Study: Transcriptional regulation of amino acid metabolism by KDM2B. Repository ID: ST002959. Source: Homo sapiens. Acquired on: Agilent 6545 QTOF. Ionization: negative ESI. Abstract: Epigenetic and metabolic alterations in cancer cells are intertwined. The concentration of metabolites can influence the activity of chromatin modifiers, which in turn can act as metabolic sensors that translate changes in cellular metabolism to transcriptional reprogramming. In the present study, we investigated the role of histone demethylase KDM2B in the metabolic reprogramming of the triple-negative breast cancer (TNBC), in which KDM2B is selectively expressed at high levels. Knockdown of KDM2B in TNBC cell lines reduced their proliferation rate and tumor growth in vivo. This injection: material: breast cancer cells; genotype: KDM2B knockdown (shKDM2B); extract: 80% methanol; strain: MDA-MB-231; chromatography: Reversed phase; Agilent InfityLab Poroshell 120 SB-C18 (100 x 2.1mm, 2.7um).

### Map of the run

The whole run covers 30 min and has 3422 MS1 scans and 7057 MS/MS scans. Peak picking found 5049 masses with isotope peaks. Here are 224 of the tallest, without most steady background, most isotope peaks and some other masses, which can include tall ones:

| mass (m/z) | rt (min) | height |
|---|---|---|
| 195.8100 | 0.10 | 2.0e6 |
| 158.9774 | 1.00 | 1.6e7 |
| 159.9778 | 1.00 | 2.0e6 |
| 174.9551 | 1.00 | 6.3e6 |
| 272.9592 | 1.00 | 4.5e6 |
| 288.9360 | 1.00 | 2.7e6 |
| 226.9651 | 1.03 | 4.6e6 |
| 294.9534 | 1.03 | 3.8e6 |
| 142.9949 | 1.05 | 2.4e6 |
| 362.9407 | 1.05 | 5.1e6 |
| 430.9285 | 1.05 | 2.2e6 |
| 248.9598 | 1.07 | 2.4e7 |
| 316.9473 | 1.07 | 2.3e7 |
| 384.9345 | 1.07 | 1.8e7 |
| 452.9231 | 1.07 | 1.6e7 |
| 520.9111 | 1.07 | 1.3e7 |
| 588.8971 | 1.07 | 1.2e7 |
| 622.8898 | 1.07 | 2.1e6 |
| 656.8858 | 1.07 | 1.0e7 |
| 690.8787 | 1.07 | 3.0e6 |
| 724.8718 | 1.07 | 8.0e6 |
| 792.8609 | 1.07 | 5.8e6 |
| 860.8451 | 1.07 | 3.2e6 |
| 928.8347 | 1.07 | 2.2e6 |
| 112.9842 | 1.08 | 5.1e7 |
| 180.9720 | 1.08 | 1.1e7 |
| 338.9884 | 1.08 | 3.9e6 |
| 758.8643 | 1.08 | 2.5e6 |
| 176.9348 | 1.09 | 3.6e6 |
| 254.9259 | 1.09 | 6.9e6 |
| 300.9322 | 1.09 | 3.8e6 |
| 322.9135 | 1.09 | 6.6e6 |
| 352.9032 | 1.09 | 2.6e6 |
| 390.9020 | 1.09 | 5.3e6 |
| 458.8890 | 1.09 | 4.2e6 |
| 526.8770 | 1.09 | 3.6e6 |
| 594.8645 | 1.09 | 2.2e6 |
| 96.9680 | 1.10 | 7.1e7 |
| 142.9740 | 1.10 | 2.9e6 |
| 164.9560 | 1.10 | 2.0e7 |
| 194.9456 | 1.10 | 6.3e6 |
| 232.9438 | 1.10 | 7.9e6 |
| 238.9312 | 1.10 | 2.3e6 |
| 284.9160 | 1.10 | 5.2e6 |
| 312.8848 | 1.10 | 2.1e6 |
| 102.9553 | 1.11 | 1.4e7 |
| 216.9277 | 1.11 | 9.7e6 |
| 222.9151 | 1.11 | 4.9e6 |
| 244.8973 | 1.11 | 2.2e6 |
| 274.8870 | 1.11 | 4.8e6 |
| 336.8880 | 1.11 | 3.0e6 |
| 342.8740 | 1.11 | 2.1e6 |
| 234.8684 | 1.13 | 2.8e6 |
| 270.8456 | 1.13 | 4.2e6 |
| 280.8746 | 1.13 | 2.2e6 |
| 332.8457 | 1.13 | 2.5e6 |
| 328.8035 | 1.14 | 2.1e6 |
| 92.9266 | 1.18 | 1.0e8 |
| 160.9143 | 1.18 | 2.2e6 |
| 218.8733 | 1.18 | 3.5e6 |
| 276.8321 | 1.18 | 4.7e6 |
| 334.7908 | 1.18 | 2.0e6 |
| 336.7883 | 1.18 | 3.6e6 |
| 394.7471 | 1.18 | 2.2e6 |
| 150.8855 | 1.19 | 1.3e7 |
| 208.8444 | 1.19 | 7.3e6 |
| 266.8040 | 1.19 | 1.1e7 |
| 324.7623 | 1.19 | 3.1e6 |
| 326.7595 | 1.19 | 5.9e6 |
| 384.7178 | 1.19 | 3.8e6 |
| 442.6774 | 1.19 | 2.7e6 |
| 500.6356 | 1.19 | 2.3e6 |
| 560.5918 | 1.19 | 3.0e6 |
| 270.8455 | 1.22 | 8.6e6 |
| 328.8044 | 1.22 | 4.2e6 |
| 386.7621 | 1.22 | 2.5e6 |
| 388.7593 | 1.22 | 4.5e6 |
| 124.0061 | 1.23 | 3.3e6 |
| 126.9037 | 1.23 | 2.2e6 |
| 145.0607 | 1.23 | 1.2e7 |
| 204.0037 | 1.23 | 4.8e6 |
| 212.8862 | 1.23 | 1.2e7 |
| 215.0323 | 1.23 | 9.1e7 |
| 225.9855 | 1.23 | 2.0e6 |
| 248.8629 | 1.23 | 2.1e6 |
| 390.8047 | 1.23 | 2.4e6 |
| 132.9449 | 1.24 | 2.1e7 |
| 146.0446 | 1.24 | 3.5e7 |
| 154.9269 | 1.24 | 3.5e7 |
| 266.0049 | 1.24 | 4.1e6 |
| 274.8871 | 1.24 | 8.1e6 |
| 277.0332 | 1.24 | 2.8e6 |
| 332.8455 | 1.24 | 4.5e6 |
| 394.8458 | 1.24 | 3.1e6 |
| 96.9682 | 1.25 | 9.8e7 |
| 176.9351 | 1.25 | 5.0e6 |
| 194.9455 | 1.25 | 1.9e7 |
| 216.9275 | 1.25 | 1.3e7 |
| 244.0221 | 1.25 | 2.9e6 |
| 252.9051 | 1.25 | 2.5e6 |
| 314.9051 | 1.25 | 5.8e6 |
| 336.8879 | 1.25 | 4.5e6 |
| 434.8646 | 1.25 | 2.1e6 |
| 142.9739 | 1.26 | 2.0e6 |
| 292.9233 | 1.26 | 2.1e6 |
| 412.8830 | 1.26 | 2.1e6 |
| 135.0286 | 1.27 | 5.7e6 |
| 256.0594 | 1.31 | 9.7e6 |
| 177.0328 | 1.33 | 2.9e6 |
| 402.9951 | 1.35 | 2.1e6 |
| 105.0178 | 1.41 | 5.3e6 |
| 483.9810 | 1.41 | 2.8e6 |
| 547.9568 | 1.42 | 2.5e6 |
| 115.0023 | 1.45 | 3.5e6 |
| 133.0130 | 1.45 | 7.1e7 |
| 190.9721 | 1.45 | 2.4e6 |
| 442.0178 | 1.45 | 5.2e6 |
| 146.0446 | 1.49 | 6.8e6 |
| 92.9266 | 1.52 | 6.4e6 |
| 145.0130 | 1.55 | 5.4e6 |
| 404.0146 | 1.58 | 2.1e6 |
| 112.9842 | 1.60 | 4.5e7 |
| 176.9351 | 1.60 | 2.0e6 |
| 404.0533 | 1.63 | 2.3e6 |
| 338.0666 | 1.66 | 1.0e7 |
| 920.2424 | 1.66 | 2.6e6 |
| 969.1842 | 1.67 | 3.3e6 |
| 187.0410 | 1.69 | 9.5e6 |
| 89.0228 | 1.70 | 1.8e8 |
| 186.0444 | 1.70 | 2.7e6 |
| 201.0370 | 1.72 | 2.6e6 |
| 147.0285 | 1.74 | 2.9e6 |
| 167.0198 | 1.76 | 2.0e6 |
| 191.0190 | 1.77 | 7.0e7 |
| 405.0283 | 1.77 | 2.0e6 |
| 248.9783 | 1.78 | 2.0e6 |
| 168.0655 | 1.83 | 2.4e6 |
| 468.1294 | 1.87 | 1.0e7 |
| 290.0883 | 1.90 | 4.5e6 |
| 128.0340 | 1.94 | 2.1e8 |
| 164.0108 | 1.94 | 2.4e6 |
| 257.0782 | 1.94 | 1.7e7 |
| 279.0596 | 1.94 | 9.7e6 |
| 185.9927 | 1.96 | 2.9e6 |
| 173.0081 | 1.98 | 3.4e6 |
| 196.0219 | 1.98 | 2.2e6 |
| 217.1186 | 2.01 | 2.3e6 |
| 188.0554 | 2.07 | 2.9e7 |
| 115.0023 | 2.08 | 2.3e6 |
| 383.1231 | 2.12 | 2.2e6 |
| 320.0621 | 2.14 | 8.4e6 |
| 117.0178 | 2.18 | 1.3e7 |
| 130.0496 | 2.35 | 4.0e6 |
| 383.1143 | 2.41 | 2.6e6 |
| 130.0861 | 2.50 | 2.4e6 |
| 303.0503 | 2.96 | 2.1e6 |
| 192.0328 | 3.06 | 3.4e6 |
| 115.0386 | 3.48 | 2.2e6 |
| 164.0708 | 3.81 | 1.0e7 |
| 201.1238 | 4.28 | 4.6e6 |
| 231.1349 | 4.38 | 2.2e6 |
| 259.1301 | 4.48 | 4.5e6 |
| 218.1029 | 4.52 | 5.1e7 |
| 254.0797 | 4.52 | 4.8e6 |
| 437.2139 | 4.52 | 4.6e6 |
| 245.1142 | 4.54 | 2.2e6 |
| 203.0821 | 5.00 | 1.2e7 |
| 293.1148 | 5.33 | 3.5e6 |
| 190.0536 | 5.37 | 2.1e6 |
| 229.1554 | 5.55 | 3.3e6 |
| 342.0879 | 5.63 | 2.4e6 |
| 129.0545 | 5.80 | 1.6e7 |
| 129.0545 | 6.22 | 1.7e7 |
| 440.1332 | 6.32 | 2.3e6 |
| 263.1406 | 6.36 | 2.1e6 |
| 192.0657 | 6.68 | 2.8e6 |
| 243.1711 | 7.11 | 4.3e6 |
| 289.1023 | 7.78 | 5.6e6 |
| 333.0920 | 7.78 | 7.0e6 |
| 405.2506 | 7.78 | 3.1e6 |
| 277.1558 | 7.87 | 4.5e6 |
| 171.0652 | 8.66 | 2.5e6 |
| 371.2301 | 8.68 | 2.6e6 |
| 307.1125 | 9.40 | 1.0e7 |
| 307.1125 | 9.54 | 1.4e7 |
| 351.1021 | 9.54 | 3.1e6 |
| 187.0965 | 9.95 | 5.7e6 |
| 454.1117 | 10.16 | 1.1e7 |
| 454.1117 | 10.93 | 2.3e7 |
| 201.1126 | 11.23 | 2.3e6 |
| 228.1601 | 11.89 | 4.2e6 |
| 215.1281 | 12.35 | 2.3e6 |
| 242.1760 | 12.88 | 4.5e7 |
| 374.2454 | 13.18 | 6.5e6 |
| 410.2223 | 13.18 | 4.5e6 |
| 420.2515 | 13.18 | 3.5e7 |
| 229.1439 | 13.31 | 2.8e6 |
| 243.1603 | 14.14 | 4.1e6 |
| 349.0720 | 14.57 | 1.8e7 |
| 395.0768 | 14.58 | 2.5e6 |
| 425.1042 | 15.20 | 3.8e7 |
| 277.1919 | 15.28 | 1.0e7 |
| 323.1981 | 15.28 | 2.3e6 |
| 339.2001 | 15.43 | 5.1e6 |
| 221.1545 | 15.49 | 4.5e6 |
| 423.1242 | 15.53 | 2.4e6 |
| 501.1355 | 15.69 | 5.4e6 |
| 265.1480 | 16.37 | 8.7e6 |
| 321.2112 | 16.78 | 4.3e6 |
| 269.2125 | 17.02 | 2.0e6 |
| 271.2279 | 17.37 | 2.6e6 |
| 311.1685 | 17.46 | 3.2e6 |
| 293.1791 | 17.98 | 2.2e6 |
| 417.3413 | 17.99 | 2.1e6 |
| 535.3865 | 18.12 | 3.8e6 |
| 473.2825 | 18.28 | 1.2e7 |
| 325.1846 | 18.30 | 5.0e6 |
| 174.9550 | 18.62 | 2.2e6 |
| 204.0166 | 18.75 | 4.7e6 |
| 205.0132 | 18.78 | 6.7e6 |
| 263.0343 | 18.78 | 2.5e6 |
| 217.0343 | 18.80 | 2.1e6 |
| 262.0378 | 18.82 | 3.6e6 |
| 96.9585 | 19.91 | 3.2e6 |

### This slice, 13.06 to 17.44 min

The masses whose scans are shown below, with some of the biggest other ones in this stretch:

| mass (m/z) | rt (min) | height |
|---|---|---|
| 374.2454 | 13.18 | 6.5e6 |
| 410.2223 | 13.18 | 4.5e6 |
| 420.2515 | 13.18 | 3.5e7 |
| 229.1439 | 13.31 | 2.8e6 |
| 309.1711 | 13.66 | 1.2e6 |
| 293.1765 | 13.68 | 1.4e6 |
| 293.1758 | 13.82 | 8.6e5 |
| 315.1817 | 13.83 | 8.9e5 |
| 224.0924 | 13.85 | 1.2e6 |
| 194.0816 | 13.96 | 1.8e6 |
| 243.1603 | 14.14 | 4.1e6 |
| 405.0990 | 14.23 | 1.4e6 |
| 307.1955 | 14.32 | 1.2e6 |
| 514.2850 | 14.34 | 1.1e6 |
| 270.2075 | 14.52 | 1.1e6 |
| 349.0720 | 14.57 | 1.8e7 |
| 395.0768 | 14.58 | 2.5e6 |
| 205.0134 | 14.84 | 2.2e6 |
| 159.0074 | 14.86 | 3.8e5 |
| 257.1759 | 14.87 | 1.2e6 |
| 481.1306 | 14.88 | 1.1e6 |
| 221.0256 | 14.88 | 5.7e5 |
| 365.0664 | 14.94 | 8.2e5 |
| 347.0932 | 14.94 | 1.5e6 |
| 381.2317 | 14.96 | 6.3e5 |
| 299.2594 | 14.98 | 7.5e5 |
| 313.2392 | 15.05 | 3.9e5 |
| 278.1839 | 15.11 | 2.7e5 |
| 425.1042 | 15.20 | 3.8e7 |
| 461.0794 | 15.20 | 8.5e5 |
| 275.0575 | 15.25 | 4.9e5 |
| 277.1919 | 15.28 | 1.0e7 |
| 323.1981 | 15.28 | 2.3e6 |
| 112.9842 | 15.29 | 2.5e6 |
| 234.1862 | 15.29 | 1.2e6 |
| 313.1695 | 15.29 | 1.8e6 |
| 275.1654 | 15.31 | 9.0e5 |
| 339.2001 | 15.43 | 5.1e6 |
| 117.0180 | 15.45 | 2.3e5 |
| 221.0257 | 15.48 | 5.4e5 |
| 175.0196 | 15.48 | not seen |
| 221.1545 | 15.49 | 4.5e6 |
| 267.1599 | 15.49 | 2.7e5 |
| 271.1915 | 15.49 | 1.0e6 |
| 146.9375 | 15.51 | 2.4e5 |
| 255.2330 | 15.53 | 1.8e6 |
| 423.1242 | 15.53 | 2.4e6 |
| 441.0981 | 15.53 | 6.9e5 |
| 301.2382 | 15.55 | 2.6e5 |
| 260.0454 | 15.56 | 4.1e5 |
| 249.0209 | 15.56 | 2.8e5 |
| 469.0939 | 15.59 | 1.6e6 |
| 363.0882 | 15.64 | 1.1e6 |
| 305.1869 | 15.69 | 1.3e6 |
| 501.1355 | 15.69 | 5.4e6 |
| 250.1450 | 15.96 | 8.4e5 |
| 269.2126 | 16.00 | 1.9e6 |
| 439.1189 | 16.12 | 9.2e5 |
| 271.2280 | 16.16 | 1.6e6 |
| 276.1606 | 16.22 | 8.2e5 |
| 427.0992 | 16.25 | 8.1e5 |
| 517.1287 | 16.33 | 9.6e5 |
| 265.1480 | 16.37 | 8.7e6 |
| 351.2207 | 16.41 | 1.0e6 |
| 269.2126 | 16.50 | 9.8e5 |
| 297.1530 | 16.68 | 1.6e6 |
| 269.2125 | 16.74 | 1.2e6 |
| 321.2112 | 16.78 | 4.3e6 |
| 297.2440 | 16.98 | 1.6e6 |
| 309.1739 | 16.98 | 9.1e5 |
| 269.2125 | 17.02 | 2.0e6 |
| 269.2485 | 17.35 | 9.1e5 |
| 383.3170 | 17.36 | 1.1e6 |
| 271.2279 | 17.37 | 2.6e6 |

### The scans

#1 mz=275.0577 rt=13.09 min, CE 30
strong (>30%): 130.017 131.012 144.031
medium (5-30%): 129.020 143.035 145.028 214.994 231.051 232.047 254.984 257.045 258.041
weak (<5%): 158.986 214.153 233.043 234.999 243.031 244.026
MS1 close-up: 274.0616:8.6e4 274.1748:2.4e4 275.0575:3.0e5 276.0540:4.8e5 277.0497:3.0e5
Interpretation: Probably not a sample metabolite as such: nickel adduct ion, NiC12H15N3O-. Estimated probability 0.51.

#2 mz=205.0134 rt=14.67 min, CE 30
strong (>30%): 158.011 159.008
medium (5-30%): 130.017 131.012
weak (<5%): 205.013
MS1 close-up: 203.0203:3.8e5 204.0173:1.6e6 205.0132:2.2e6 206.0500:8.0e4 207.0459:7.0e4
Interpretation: Tentative composition C10H5O5-. This ion alone may not settle the call. Estimated probability 0.75.

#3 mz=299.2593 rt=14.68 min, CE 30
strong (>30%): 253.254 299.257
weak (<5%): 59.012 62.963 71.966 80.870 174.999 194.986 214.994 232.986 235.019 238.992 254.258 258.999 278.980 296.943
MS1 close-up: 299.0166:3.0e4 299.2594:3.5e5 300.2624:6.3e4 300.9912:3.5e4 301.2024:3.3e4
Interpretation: Composition C18H35O3-; not identified further.

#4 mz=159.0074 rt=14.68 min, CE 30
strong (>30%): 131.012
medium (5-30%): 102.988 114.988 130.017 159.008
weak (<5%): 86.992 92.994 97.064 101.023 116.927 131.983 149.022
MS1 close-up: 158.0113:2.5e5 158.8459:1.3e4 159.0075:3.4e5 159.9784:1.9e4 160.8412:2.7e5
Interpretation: Likely formula C9H4O3 ([M-H]-, ion C9H3O3-). Estimated probability 0.84.

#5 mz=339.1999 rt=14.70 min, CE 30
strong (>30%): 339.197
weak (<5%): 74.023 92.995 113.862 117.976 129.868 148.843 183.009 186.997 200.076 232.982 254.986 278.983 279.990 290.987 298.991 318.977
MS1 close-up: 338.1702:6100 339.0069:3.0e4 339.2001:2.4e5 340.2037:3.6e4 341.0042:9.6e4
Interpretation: Tentative composition C19H31O3S-. The call may need more than this one scan.

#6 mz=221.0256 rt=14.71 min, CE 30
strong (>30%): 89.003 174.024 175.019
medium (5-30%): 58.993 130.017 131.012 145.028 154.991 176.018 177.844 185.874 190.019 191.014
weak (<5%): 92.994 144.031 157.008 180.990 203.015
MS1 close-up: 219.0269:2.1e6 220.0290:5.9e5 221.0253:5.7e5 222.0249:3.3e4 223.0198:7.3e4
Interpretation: Mass differences fit CH2O to 191.014, CH2O2 to 175.019.

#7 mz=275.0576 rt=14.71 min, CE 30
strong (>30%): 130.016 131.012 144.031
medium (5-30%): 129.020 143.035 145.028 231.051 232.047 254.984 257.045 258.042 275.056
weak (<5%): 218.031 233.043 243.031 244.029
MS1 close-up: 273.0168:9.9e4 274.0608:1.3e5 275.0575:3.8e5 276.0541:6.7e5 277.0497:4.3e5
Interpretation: Probably not a sample metabolite as such: nickel adduct ion, NiC12H15N3O-. Estimated probability 0.51.

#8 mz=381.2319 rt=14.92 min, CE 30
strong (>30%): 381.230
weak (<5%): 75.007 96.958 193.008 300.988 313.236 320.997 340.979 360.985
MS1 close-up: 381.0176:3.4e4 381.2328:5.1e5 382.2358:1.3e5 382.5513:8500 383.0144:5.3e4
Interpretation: Likely formula C18H38O6S ([M-H]-, ion C18H37O6S-).

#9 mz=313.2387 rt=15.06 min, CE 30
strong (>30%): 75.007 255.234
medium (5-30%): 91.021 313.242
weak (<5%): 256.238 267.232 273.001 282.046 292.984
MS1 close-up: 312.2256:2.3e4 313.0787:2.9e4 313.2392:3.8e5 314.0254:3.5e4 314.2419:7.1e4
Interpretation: Likely formula C18H34O4 ([M-H]-, ion C18H33O4-). Estimated probability 0.91.
Peak assignments:
  75.007 C2H3O3-
Possible structures for C18H34O4 [M-H]- (probability):
  2-hexadecanoyloxyacetic acid, CCCCCCCCCCCCCCCC(=O)OCC(=O)O 31%
  other 69%

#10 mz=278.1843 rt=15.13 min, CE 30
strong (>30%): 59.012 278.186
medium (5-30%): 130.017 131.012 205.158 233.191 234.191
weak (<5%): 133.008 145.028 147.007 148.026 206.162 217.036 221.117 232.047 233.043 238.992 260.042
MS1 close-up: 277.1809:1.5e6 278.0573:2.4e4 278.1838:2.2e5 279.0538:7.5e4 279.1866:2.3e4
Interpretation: No confident match or formula.

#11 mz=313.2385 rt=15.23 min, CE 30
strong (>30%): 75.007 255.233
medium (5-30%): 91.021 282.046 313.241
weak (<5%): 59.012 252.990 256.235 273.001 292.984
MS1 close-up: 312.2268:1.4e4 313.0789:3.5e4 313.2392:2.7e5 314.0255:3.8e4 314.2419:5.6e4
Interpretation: Likely formula C18H34O4 ([M-H]-, ion C18H33O4-). Estimated probability 0.90.
Peak assignments:
  59.012 C2H3O2-
  75.007 C2H3O3-
Possible structures for C18H34O4 [M-H]- (probability):
  2-hexadecanoyloxyacetic acid, CCCCCCCCCCCCCCCC(=O)OCC(=O)O 31%
  other 69%

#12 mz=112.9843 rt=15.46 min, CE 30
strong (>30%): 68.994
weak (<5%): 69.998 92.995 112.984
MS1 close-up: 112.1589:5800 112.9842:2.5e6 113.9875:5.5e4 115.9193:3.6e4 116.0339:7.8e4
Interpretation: Likely formula C2HF3O2 ([M-H]-, ion C2F3O2-). Estimated probability 0.81. Likely class: Carboxylic acids and derivatives.
Peak assignments:
  68.994 CF3- loss of CO2
  112.984 C2F3O2- precursor
Possible structures for C2HF3O2 [M-H]- (probability):
  Trifluoroacetic acid, O=C(O)C(F)(F)F 30%
  2,2-difluoro-2-hydroxyacetyl fluoride, O=C(F)C(O)(F)F 4%
  other 66%

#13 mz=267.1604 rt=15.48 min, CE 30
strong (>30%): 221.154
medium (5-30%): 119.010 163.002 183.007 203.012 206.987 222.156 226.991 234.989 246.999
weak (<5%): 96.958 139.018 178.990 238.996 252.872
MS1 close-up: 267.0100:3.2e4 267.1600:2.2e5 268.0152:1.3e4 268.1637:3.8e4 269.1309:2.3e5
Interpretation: Tentative composition C15H23O4-.

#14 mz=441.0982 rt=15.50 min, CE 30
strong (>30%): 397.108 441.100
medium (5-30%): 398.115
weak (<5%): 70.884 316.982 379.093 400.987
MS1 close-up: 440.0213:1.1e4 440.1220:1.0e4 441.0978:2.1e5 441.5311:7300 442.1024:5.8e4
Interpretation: Candidate ion formulas, none certain: C14H21N2O14- 0.19.

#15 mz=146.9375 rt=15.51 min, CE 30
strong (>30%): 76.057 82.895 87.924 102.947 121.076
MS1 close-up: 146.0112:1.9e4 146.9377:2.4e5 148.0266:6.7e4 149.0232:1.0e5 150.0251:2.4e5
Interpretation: Reads as inorganic or metal-containing ion. Estimated probability 0.65.

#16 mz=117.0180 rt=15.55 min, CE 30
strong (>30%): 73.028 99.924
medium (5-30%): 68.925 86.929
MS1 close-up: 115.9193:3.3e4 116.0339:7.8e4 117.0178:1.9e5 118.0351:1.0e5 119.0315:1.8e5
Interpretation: Reads as inorganic or metal-containing ion. Estimated probability 0.80.

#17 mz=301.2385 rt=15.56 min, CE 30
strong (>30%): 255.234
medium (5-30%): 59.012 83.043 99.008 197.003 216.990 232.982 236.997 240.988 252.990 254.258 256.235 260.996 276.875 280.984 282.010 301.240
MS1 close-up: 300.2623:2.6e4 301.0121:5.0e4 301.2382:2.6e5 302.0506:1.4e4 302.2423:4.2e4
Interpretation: Tentative composition C17H33O4-.

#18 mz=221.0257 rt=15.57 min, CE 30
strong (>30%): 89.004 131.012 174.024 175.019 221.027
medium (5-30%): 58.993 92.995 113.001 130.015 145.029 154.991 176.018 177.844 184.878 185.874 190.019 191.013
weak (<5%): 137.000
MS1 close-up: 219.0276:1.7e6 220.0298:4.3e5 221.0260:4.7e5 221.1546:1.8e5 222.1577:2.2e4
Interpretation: Mass differences fit CH2O to 191.013, CH2O2 to 175.019.

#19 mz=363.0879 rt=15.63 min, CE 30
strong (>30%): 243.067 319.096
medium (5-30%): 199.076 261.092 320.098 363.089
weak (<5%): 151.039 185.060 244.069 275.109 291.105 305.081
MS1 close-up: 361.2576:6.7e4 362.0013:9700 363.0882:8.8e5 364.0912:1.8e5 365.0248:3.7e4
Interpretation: Tentative composition C21H15O6-. Estimated probability 0.61.
Peak assignments:
  185.060 C12H9O2-
  199.076 C13H11O2-
  319.096 C20H15O4- loss of CO2

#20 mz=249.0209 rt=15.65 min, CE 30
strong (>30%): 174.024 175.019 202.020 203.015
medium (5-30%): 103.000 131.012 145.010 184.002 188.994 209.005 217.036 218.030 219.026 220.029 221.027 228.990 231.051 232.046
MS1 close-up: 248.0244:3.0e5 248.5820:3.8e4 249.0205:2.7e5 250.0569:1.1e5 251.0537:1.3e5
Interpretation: Mass differences fit CH2O2 to 203.015, C2H2O3 to 175.019.

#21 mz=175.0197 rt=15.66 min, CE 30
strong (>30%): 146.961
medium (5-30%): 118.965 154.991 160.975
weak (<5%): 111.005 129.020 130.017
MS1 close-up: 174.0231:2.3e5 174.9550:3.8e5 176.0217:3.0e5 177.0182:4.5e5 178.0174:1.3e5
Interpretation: Reads as inorganic or metal-containing ion. Estimated probability 0.80.

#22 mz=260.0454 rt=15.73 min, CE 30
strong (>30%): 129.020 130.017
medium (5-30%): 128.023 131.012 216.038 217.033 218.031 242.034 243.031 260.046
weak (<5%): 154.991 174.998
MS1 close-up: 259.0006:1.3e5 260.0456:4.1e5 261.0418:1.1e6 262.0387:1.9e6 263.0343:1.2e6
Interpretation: Unknown.

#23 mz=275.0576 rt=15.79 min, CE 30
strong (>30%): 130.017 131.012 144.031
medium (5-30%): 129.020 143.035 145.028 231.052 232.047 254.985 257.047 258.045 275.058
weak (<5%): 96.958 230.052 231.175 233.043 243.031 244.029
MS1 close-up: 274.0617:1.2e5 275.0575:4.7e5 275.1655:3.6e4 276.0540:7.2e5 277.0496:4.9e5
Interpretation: Probably not a sample metabolite as such: nickel adduct ion, NiC12H15N3O-. Estimated probability 0.51.

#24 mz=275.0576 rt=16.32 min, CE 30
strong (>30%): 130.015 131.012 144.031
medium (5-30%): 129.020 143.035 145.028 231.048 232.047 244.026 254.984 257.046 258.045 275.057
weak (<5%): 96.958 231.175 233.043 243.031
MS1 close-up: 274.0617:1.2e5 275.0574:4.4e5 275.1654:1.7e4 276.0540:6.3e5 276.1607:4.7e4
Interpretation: Probably not a sample metabolite as such: nickel adduct ion, NiC12H15N3O-. Estimated probability 0.51.

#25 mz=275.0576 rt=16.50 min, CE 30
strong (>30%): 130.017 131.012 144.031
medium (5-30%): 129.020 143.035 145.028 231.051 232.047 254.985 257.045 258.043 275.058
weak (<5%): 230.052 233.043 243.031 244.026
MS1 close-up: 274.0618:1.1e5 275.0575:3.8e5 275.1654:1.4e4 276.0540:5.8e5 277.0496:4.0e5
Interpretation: Probably not a sample metabolite as such: nickel adduct ion, NiC12H15N3O-. Estimated probability 0.51.

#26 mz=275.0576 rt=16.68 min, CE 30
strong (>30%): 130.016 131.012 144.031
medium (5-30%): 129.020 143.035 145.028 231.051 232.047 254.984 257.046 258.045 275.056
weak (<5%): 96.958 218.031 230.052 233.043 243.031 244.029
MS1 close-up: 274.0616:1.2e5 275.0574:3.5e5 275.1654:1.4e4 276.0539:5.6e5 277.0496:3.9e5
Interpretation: Probably not a sample metabolite as such: nickel adduct ion, NiC12H15N3O-. Estimated probability 0.51.

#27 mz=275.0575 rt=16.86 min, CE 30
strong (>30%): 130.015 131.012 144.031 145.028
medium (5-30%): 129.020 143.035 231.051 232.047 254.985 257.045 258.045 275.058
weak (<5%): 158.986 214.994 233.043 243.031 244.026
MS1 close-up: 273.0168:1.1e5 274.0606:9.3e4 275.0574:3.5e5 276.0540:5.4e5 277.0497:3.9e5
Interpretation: Probably not a sample metabolite as such: nickel adduct ion, NiC12H15N3O-. Estimated probability 0.51.

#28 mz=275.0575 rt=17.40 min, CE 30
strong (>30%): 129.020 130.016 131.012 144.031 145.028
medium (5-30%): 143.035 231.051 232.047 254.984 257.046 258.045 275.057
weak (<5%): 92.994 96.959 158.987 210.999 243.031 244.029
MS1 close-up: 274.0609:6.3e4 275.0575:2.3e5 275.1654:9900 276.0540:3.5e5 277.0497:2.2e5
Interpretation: Probably not a sample metabolite as such: nickel adduct ion, NiC12H15N3O-. Estimated probability 0.51.

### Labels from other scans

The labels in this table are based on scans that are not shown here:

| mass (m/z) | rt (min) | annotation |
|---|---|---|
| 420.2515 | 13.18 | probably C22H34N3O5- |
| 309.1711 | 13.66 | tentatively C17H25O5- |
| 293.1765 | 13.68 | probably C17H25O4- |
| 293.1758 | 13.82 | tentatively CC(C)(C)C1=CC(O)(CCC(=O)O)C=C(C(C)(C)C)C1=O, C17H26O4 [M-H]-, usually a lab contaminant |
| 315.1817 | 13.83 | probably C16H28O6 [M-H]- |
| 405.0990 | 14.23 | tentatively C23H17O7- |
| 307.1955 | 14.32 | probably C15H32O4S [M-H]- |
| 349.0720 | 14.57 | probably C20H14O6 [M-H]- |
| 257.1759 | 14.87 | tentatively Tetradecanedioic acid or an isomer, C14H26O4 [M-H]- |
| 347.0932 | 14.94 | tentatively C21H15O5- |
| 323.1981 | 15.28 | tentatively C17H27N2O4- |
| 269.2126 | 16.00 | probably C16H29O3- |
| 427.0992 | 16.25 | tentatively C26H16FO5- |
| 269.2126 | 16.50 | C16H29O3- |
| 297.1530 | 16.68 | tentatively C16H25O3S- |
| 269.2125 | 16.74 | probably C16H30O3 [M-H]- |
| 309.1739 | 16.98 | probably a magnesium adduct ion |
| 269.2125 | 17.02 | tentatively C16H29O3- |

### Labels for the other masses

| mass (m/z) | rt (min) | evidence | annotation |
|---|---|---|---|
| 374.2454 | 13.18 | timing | probably [M-H]- of the molecule that gives 420.2515 (C21H33N3O3) |
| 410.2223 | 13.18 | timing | probably [M+Cl]- of the molecule that gives 420.2515 (C21H33N3O3) |
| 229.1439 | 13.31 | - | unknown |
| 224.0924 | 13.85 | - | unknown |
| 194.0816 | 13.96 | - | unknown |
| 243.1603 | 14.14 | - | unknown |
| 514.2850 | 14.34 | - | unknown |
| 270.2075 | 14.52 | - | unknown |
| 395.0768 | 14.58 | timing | probably [M+HCOO]- of the molecule that gives 349.0720 (C20H14O6) |
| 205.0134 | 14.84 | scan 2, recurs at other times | tentatively C10H5O5- (perhaps background, or a peak's tail) |
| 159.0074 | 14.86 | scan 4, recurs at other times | probably C9H4O3 [M-H]- (perhaps background, or a peak's tail) |
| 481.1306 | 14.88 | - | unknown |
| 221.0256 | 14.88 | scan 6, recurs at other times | unknown (perhaps background, or a peak's tail) |
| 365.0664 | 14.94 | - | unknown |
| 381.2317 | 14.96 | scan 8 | probably C18H38O6S [M-H]- |
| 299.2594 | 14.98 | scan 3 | probably C18H35O3- |
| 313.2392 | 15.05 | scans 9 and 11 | probably C18H34O4 [M-H]- |
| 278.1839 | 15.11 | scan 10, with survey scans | probably an isotope peak of 277.1810 |
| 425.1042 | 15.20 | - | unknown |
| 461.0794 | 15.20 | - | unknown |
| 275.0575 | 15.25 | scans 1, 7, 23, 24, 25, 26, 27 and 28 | probably a nickel adduct ion |
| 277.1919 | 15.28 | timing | probably [M-H]- of the molecule that gives 323.1981 (tentatively C16H26N2O2) |
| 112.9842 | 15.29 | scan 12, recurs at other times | probably C2HF3O2 [M-H]- (perhaps background, or a peak's tail) |
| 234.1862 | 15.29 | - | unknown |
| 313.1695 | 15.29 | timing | probably [M+Cl]- of the molecule that gives 323.1981 (tentatively C16H26N2O2) |
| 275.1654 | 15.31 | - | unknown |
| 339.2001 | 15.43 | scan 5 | tentatively C19H31O3S- |
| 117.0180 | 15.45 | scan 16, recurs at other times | probably an inorganic or metal-containing ion (perhaps background, or a peak's tail) |
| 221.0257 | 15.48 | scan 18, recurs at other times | unknown (perhaps background, or a peak's tail) |
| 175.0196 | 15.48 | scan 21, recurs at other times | probably an inorganic or metal-containing ion (not in the survey scan, so doubtful) (perhaps background, or a peak's tail) |
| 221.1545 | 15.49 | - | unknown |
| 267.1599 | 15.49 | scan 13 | tentatively C15H23O4- |
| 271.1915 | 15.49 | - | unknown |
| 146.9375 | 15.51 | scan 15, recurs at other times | probably an inorganic or metal-containing ion (perhaps background, or a peak's tail) |
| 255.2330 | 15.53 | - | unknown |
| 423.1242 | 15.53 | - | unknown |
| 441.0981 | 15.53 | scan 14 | unknown |
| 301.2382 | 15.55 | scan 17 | tentatively C17H33O4- |
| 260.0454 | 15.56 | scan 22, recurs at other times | unknown (perhaps background, or a peak's tail) |
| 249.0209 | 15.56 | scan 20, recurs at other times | unknown (perhaps background, or a peak's tail) |
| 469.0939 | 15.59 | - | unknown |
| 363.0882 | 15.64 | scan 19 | tentatively C21H15O6- |
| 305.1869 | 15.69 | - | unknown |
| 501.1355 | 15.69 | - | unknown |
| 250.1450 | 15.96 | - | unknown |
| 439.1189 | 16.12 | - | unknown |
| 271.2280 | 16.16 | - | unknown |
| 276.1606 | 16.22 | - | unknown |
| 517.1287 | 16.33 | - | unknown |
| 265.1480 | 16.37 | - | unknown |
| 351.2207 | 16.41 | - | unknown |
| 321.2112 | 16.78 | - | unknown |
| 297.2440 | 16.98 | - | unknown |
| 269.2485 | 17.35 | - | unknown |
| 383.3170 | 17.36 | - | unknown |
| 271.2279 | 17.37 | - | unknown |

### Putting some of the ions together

- At 13.18 min, 3 masses probably come from one molecule, C21H33N3O3: 420.2515 [M+HCOO]-, 374.2454 [M-H]- and 410.2223 [M+Cl]-.
- At 14.57 min, 2 masses probably come from one molecule, C20H14O6: 349.0720 [M-H]- and 395.0768 [M+HCOO]-.
- At 15.28 min, 3 masses probably come from one molecule, C16H26N2O2: 323.1981 [M+HCOO]-, 277.1919 [M-H]- and 313.1695 [M+Cl]-.